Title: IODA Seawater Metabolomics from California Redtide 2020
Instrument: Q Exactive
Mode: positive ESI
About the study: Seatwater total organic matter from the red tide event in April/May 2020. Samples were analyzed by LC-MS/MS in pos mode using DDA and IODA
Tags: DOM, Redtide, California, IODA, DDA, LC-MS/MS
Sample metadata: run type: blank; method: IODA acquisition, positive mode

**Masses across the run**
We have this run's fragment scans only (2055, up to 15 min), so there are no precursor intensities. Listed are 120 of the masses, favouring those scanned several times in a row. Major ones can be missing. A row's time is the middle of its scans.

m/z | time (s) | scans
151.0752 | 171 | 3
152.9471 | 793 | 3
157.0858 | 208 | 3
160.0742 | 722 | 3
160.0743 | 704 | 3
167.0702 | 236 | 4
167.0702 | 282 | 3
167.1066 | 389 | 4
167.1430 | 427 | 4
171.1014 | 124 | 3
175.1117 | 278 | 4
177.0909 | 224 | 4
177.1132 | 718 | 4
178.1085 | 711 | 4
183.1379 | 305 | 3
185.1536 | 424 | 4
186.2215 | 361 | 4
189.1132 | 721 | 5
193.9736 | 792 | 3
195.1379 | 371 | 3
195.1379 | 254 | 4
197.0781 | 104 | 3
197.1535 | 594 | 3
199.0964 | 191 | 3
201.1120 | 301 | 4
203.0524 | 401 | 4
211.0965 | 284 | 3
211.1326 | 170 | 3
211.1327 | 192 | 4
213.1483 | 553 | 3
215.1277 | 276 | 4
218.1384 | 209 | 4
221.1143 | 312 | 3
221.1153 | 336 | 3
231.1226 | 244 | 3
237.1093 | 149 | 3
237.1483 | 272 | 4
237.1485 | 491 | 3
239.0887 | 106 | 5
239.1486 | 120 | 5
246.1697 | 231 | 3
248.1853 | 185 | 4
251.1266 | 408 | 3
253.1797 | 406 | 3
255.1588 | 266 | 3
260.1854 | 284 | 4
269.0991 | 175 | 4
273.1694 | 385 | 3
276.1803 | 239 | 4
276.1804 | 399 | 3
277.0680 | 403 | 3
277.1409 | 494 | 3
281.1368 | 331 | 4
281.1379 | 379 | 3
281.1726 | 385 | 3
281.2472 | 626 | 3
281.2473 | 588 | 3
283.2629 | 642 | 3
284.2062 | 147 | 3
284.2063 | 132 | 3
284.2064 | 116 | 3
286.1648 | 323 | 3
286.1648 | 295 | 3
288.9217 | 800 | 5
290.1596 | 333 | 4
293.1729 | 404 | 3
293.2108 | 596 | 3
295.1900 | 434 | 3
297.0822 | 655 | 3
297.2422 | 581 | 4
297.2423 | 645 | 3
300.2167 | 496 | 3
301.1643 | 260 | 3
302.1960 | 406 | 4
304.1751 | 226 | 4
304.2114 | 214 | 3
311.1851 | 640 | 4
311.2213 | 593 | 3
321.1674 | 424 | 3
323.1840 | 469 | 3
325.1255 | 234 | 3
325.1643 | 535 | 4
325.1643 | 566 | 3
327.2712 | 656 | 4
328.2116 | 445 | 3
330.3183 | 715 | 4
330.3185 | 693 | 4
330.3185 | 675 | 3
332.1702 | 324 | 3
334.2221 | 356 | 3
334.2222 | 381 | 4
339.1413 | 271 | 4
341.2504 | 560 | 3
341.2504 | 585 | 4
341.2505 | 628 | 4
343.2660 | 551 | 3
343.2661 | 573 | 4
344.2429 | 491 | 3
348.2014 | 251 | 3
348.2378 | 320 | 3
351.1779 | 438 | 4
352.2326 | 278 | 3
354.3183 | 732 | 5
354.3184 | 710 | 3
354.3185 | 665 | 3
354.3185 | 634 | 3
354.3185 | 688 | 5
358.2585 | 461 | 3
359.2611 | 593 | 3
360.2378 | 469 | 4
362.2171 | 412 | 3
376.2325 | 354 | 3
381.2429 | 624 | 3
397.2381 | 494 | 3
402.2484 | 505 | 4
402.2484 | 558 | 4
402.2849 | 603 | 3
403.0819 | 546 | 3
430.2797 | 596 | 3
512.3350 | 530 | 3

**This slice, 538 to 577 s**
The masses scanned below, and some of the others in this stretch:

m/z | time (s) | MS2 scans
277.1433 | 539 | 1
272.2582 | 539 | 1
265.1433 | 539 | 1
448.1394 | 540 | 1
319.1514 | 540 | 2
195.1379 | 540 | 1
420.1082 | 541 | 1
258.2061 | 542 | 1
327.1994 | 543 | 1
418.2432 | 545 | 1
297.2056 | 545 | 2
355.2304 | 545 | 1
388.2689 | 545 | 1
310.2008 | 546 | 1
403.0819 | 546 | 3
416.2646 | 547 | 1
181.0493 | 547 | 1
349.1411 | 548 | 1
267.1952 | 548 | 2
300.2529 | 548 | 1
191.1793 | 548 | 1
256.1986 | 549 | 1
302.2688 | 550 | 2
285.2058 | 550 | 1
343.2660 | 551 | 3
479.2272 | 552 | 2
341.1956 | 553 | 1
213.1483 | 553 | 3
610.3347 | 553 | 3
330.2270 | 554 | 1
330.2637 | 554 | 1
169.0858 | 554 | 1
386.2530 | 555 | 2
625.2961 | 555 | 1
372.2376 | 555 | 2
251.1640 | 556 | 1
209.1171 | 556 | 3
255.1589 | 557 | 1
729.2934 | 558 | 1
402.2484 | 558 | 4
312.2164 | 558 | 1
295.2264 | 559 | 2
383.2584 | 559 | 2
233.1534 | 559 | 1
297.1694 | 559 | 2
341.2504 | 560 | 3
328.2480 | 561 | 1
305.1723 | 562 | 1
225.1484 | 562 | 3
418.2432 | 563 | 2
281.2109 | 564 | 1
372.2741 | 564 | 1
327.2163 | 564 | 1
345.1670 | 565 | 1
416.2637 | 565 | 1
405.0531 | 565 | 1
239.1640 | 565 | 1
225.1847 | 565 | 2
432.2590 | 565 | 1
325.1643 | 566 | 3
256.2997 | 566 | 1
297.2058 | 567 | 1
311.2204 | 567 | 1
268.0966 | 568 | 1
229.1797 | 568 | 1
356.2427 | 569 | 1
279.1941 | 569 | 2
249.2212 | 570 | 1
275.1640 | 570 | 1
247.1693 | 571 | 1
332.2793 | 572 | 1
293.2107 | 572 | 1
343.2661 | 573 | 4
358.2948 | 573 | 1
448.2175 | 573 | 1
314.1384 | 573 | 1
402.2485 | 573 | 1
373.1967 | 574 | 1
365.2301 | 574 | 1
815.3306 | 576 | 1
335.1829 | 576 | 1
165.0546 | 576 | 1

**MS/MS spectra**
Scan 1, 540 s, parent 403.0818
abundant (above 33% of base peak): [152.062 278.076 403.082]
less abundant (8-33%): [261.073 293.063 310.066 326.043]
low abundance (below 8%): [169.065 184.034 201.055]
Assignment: C24H19O2S2+; most likely C24H18O2S2 as [M+H]+. No structure assigned.
Candidates, with the chance of each: 1-(benzenesulfinyl)-4-[4-(benzenesulfinyl)phenyl]benzene, O=S(c1ccccc1)c1ccc(-c2ccc(S(=O)c3ccccc3)cc2)cc1 as [M+H]+ 0.44; O=S(c1ccccc1)c1ccc([S+](=O)(c2ccccc2)c2ccccc2)cc1 as [M]+ (in silico) 0.04; not listed 0.52
Peak formulas, by exact mass: 152.062 C12H8+•; 169.065 C12H9O+; 261.073 C18H13S+; 278.076 C18H14OS+•; 293.063 C18H13O2S+; 326.043 C18H14O2S2+•; 403.082 C24H19O2S2+ (precursor)

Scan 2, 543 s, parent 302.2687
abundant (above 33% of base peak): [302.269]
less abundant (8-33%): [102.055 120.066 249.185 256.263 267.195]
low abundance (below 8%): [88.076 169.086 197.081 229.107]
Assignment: Composition C17H36NO3+; not identified further.
Peak formulas, by exact mass: 88.076 C4H10NO+; 102.055 C4H8NO2+; 120.066 C4H10NO3+; 256.263 C16H34NO+ (CH2O2 lost); 302.269 C17H36NO3+ (precursor)

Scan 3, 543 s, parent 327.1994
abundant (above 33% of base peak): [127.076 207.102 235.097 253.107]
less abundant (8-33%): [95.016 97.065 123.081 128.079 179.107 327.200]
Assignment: Tentative composition C17H28NO5+. What was isolated is the M+1 isotope of that ion.

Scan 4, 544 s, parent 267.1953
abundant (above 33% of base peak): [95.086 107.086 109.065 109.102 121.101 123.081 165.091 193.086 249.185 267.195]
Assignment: Neutral losses: H2O to 249.185. Small ions: 109.102 C8H13+, 109.065 C7H9O+, 107.086 C8H11+, 95.086 C7H11+.

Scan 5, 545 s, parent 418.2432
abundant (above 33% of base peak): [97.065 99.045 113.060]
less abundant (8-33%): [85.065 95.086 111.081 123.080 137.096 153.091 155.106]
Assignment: Tentative composition C20H36NO8+.
Peak formulas, by exact mass: 85.065 C5H9O+; 95.086 C7H11+; 97.065 C6H9O+; 99.045 C5H7O2+; 111.081 C7H11O+; 113.060 C6H9O2+; 153.091 C9H13O2+; 155.106 C9H15O2+

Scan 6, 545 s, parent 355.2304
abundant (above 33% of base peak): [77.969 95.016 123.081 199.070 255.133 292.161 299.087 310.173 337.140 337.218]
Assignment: Neutral losses: C2H7N to 310.173.

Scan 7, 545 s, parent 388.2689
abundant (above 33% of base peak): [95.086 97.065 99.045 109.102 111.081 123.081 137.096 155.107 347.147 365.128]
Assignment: C20H38NO6+; most likely C20H34O6 as [M+NH4]+. No structure assigned.
Peak formulas, by exact mass: 95.086 C7H11+; 97.065 C6H9O+; 99.045 C5H7O2+; 109.102 C8H13+; 111.081 C7H11O+; 155.107 C9H15O2+

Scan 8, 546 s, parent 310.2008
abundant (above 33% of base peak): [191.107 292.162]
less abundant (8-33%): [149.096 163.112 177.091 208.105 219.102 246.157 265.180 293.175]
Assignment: C17H28NO4+; most likely C17H24O4 as [M+NH4]+. No structure assigned.

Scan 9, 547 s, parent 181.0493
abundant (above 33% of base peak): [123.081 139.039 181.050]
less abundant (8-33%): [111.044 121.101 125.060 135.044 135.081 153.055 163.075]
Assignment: Tentative composition C9H9O4+.

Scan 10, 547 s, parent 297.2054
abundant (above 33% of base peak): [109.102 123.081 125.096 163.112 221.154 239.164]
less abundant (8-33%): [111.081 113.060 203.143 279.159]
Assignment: Tentative composition C17H29O4+.
Peak formulas, by exact mass: 109.102 C8H13+; 111.081 C7H11O+; 113.060 C6H9O2+; 125.096 C8H13O+; 163.112 C11H15O+; 203.143 C14H19O+; 221.154 C14H21O2+ (C3H8O2 lost); 239.164 C14H23O3+ (C3H6O lost)

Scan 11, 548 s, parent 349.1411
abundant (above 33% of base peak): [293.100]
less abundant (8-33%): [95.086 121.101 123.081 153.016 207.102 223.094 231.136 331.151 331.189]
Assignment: Tentative composition C20H22NaO4+.

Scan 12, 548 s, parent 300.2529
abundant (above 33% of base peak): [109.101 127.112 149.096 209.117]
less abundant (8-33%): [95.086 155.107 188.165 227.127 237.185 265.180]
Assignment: Small ions: 109.101 C8H13+, 95.086 C7H11+.

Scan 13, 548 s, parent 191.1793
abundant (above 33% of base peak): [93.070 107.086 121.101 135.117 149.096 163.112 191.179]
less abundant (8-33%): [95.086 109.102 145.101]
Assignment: Composition C14H23+; not identified further.
Peak formulas, by exact mass: 93.070 C7H9+ (C7H14 lost); 95.086 C7H11+ (C7H12 lost); 107.086 C8H11+ (C6H12 lost); 109.102 C8H13+ (C6H10 lost); 135.117 C10H15+ (C4H8 lost); 191.179 C14H23+ (precursor)

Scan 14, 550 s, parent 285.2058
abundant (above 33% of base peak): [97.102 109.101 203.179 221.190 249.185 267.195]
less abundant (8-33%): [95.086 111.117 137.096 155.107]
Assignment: Composition C16H29O4+; not identified further.
Peak formulas, by exact mass: 95.086 C7H11+; 97.102 C7H13+; 109.101 C8H13+; 111.117 C8H15+; 155.107 C9H15O2+; 203.179 C15H23+; 221.190 C15H25O+ (CH2O2 + H2O lost); 249.185 C16H25O2+ (2 H2O lost); 267.195 C16H27O3+ (H2O lost)

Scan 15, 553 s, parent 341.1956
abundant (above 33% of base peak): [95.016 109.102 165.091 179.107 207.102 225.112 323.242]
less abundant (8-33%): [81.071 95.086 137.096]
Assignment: C18H29O6+; most likely C18H28O6 as [M+H]+. No structure assigned.
Peak formulas, by exact mass: 81.071 C6H9+; 95.086 C7H11+; 109.102 C8H13+; 165.091 C10H13O2+; 179.107 C11H15O2+; 207.102 C12H15O3+; 225.112 C12H17O4+

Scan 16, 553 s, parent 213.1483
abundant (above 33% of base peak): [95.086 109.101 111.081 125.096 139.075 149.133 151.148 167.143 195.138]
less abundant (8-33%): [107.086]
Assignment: Composition C12H21O3+; not identified further.
Peak formulas, by exact mass: 95.086 C7H11+; 107.086 C8H11+; 109.101 C8H13+; 111.081 C7H11O+; 125.096 C8H13O+ (C4H8O2 lost); 139.075 C8H11O2+ (C4H10O lost); 149.133 C11H17+ (CH2O2 + H2O lost); 151.148 C11H19+ (CH2O3 lost); 167.143 C11H19O+ (CH2O2 lost); 195.138 C12H19O2+ (H2O lost)

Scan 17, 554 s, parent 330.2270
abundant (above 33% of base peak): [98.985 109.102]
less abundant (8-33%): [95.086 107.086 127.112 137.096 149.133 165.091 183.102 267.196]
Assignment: C17H32NO5+; most likely C17H28O5 as [M+NH4]+. No structure assigned.
Peak formulas, by exact mass: 95.086 C7H11+; 107.086 C8H11+; 109.102 C8H13+; 127.112 C8H15O+; 149.133 C11H17+; 165.091 C10H13O2+; 183.102 C10H15O3+; 267.196 C16H27O3+ (CH5NO2 lost)

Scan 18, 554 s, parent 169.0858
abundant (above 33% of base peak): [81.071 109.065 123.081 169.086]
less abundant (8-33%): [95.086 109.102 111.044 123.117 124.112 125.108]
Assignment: Composition C9H13O3+; not identified further.
Peak formulas, by exact mass: 81.071 C6H9+ (C3H4O3 lost); 95.086 C7H11+ (C2H2O3 lost); 109.065 C7H9O+ (C2H4O2 lost); 111.044 C6H7O2+ (C3H6O lost); 169.086 C9H13O3+ (precursor)

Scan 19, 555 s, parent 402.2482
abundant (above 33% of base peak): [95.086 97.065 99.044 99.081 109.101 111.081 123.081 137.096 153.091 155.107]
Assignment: Tentative composition C20H36NO7+.
Peak formulas, by exact mass: 95.086 C7H11+; 97.065 C6H9O+; 99.044 C5H7O2+; 99.081 C6H11O+; 109.101 C8H13+; 111.081 C7H11O+; 153.091 C9H13O2+; 155.107 C9H15O2+

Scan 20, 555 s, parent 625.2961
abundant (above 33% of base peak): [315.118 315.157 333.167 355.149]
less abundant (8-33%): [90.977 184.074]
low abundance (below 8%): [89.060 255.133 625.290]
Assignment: Ranked ion formulas (unconfirmed): C30H45N2O12+, score 0.12.

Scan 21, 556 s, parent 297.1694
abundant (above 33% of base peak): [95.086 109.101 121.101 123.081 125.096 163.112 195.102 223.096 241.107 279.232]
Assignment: Composition C16H25O5+; not identified further.
Peak formulas, by exact mass: 95.086 C7H11+; 109.101 C8H13+; 125.096 C8H13O+; 163.112 C11H15O+; 195.102 C11H15O3+; 223.096 C12H15O4+ (C4H10O lost); 241.107 C12H17O5+ (C4H8 lost)

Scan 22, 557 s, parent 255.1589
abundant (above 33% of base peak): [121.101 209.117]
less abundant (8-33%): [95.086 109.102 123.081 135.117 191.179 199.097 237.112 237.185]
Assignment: Composition C14H23O4+; not identified further. Another ion of the same compound would help confirm this.
Peak formulas, by exact mass: 95.086 C7H11+; 109.102 C8H13+; 135.117 C10H15+; 199.097 C10H15O4+ (C4H8 lost); 209.117 C12H17O3+ (C2H6O lost)

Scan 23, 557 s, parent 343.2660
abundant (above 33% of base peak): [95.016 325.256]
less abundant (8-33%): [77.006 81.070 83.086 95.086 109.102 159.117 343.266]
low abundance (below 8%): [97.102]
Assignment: Tentative composition C20H39O2S+.
Peak formulas, by exact mass: 77.006 C2H5OS+; 81.070 C6H9+; 83.086 C6H11+; 95.016 C2H7O2S+; 95.086 C7H11+; 97.102 C7H13+; 109.102 C8H13+; 159.117 C12H15+; 325.256 C20H37OS+ (H2O lost); 343.266 C20H39O2S+ (precursor)

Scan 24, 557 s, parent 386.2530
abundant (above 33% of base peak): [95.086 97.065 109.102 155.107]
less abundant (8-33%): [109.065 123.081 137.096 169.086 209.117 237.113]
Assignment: C20H36NO6+; most likely C20H32O6 as [M+NH4]+. No structure assigned.
Peak formulas, by exact mass: 95.086 C7H11+; 97.065 C6H9O+; 109.065 C7H9O+; 109.102 C8H13+; 155.107 C9H15O2+; 169.086 C9H13O3+; 209.117 C12H17O3+

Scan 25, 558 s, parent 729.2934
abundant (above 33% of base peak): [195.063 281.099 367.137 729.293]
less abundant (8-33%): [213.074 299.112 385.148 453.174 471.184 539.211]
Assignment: C32H50NaO17+; most likely C32H50O17 as [M+Na]+. No structure assigned. Class: Carboxylic acids and derivatives.
Candidates for C32H50O17 [M+Na]+, with the chance of each: CC(O)CC(=O)OC(C)CC(=O)OC(C)CC(=O)OC(C)CC(=O)OC(C)CC(=O)OC(C)CC(=O)OC(C)CC(=O)OC(C)CC(=O)O (in silico) 0.23; not listed 0.77
Peak formulas, by exact mass: 195.063 C8H12NaO4+; 213.074 C8H14NaO5+; 281.099 C12H18NaO6+; 299.112 C12H20NaO7+; 367.137 C16H24NaO8+; 385.148 C16H26NaO9+; 453.174 C20H30NaO10+; 471.184 C20H32NaO11+; 539.211 C24H36NaO12+; 729.293 C32H50NaO17+ (precursor)

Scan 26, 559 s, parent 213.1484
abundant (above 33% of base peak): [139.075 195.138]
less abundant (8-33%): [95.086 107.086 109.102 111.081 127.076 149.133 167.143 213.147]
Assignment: C12H21O3+; most likely C12H20O3 as [M+H]+. No structure assigned.
Peak formulas, by exact mass: 95.086 C7H11+; 107.086 C8H11+; 109.102 C8H13+; 111.081 C7H11O+; 127.076 C7H11O2+ (C5H10O lost); 139.075 C8H11O2+ (C4H10O lost); 149.133 C11H17+ (CH2O2 + H2O lost); 167.143 C11H19O+ (CH2O2 lost); 195.138 C12H19O2+ (H2O lost); 213.147 C12H21O3+ (precursor)

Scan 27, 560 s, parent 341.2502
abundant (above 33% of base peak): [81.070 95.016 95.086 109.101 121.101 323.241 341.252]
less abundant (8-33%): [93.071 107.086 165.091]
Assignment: Neutral losses: H2O to 323.241. Small ions: 109.101 C8H13+, 107.086 C8H11+, 95.086 C7H11+, 93.071 C7H9+, 81.070 C6H9+. Ranked ion formulas (unconfirmed): C20H37O2S+, score 0.30.

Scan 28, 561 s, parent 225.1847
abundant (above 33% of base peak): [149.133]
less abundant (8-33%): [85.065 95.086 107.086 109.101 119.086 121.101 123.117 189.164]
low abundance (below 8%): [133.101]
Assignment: C14H25O2+; most likely C14H24O2 as [M+H]+. No structure assigned.
Peak formulas, by exact mass: 85.065 C5H9O+; 95.086 C7H11+; 107.086 C8H11+; 109.101 C8H13+; 119.086 C9H11+; 123.117 C9H15+; 149.133 C11H17+ (C3H8O2 lost); 189.164 C14H21+ (2 H2O lost)

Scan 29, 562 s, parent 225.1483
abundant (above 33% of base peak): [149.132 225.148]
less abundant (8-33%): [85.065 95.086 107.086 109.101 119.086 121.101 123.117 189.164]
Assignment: Composition C13H21O3+; not identified further.
Peak formulas, by exact mass: 85.065 C5H9O+; 95.086 C7H11+; 107.086 C8H11+; 109.101 C8H13+; 119.086 C9H11+; 123.117 C9H15+; 149.132 C11H17+ (C2H4O3 lost); 225.148 C13H21O3+ (precursor)

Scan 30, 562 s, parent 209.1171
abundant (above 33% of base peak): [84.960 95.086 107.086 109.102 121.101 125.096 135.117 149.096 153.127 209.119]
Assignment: Composition C12H17O3+; not identified further.
Peak formulas, by exact mass: 95.086 C7H11+; 107.086 C8H11+; 109.102 C8H13+; 125.096 C8H13O+ (C4H4O2 lost); 135.117 C10H15+ (C2H2O3 lost); 149.096 C10H13O+ (C2H4O2 lost); 153.127 C10H17O+ (C2O2 lost); 209.119 C12H17O3+ (precursor)

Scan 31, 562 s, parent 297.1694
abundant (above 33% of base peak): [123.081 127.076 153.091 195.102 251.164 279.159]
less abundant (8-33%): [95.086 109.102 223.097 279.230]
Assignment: C16H25O5+; most likely C16H24O5 as [M+H]+. No structure assigned.
Peak formulas, by exact mass: 95.086 C7H11+; 109.102 C8H13+; 127.076 C7H11O2+; 153.091 C9H13O2+; 195.102 C11H15O3+; 223.097 C12H15O4+ (C4H10O lost); 251.164 C15H23O3+ (CH2O2 lost); 279.159 C16H23O4+ (H2O lost)

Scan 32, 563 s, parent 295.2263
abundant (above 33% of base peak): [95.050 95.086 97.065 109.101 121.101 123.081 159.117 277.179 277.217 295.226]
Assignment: Neutral losses: H2O to 277.217. Small ions: 109.101 C8H13+, 97.065 C6H9O+, 95.086 C7H11+, 95.050 C6H7O+.

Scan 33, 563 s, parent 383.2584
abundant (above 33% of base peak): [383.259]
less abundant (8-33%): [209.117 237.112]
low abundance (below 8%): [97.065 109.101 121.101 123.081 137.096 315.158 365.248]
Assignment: Small ions: 109.101 C8H13+, 97.065 C6H9O+.

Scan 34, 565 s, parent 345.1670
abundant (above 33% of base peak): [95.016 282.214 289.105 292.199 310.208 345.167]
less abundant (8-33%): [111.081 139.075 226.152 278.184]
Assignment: Tentative composition C18H26NaO5+. Much of the strong signal is not assigned to this ion.

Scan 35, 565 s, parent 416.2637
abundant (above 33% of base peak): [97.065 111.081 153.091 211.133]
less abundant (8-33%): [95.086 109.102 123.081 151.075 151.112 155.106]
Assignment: C21H38NO7+; most likely C21H34O7 as [M+NH4]+. No structure assigned.
Peak formulas, by exact mass: 95.086 C7H11+; 97.065 C6H9O+; 109.102 C8H13+; 111.081 C7H11O+; 151.075 C9H11O2+; 151.112 C10H15O+; 153.091 C9H13O2+; 155.106 C9H15O2+; 211.133 C12H19O3+

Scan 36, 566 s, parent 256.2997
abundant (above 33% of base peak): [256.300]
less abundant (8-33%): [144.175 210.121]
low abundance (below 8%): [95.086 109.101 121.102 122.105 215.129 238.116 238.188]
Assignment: Tentative composition C17H38N+.

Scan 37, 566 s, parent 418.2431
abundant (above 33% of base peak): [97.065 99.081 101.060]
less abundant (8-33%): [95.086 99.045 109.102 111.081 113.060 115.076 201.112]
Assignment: C20H36NO8+; most likely C20H32O8 as [M+NH4]+. No structure assigned.
Peak formulas, by exact mass: 95.086 C7H11+; 97.065 C6H9O+; 99.045 C5H7O2+; 99.081 C6H11O+; 101.060 C5H9O2+; 109.102 C8H13+; 111.081 C7H11O+; 113.060 C6H9O2+; 115.076 C6H11O2+; 201.112 C10H17O4+

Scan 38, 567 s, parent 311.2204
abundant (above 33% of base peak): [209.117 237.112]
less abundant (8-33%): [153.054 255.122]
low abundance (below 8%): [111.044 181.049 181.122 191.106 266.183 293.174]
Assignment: Tentative composition C18H31O4+.
Peak formulas, by exact mass: 111.044 C6H7O2+; 153.054 C8H9O3+; 209.117 C12H17O3+

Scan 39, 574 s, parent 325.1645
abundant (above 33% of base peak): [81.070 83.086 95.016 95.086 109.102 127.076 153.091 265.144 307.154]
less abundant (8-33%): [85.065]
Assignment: Composition C17H25O6+; not identified further.
Peak formulas, by exact mass: 81.070 C6H9+; 83.086 C6H11+; 85.065 C5H9O+; 95.086 C7H11+; 109.102 C8H13+; 127.076 C7H11O2+; 153.091 C9H13O2+; 265.144 C15H21O4+ (C2H4O2 lost); 307.154 C17H23O5+ (H2O lost)

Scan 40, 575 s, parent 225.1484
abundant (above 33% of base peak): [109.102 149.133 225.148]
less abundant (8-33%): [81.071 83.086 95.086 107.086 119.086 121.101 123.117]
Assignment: Composition C13H21O3+; not identified further.
Peak formulas, by exact mass: 81.071 C6H9+; 83.086 C6H11+; 95.086 C7H11+; 107.086 C8H11+; 109.102 C8H13+; 119.086 C9H11+; 123.117 C9H15+; 149.133 C11H17+ (C2H4O3 lost); 225.148 C13H21O3+ (precursor)

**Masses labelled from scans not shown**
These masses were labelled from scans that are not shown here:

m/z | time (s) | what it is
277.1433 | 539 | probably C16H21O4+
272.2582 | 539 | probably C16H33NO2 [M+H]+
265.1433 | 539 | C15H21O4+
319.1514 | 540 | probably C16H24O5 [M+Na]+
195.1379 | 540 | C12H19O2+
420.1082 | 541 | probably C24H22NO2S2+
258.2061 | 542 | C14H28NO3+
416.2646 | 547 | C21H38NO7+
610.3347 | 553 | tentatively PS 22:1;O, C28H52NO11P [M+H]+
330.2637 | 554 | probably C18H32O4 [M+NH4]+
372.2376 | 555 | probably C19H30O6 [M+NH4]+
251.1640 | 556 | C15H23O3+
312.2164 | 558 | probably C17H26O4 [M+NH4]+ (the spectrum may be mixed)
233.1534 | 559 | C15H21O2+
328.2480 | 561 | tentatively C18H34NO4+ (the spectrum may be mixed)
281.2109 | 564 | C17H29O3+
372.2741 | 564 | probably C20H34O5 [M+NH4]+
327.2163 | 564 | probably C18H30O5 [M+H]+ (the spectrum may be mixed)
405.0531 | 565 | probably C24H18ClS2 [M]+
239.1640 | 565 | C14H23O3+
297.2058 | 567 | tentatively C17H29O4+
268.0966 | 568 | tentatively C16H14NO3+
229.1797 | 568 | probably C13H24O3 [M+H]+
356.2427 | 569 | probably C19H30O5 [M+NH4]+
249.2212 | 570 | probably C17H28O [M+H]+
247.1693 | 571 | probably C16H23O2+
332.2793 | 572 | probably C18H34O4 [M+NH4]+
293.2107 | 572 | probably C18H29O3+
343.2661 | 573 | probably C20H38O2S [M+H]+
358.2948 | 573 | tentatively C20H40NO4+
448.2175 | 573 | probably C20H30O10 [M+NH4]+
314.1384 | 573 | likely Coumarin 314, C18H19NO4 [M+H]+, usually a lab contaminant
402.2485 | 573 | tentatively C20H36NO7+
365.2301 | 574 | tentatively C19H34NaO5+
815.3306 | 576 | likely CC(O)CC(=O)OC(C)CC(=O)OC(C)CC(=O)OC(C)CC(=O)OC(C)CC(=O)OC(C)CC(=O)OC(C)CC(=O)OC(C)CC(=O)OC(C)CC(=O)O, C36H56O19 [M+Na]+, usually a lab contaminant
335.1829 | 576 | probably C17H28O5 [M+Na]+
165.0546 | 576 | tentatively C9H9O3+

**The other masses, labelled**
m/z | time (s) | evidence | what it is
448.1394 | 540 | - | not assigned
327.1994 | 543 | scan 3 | perhaps an isotope peak of C17H28NO5+
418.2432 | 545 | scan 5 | tentatively C20H36NO8+
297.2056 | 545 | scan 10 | tentatively C17H29O4+
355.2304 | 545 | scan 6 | not assigned
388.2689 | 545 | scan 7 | probably C20H34O6 [M+NH4]+
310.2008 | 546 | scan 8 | probably C17H24O4 [M+NH4]+
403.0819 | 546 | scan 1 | probably C24H18O2S2 [M+H]+
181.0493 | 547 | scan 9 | tentatively C9H9O4+
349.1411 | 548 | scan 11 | tentatively C20H22NaO4+
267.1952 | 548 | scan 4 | not assigned
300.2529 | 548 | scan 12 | not assigned
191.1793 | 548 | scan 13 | C14H23+
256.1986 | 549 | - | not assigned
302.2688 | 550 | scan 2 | C17H36NO3+
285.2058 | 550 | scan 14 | C16H29O4+
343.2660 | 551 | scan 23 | tentatively C20H39O2S+
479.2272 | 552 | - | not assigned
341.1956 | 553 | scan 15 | probably C18H28O6 [M+H]+
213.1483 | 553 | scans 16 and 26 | probably C12H20O3 [M+H]+
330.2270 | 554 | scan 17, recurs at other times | probably C17H28O5 [M+NH4]+ (perhaps background, or a peak's tail)
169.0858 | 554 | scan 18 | C9H13O3+
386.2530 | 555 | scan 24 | probably C20H32O6 [M+NH4]+
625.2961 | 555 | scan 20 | not assigned
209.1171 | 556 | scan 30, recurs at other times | C12H17O3+ (perhaps background, or a peak's tail)
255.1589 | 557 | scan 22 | probably C14H23O4+
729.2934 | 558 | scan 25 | probably C32H50O17 [M+Na]+
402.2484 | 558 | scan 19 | tentatively C20H36NO7+
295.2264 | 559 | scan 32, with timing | probably [M+H-H2O]+ of the molecule that gives 330.2637 (C18H32O4)
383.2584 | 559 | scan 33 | not assigned
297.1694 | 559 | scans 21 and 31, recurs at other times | probably C16H24O5 [M+H]+ (perhaps background, or a peak's tail)
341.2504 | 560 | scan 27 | not assigned
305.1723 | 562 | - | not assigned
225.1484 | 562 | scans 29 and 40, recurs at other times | C13H21O3+ (perhaps background, or a peak's tail)
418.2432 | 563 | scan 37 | probably C20H32O8 [M+NH4]+
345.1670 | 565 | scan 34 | tentatively C18H26NaO5+ (the spectrum may be mixed)
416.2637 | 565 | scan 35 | probably C21H34O7 [M+NH4]+
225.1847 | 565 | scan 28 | probably C14H24O2 [M+H]+
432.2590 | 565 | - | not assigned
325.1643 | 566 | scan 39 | C17H25O6+
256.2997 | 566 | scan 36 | tentatively C17H38N+
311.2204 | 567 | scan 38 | tentatively C18H31O4+
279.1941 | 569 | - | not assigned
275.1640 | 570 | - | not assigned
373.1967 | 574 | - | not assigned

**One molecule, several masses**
- At 554 s, 2 masses probably come from one molecule, C18H32O4: 330.2637 [M+NH4]+ and 295.2264 [M+H-H2O]+.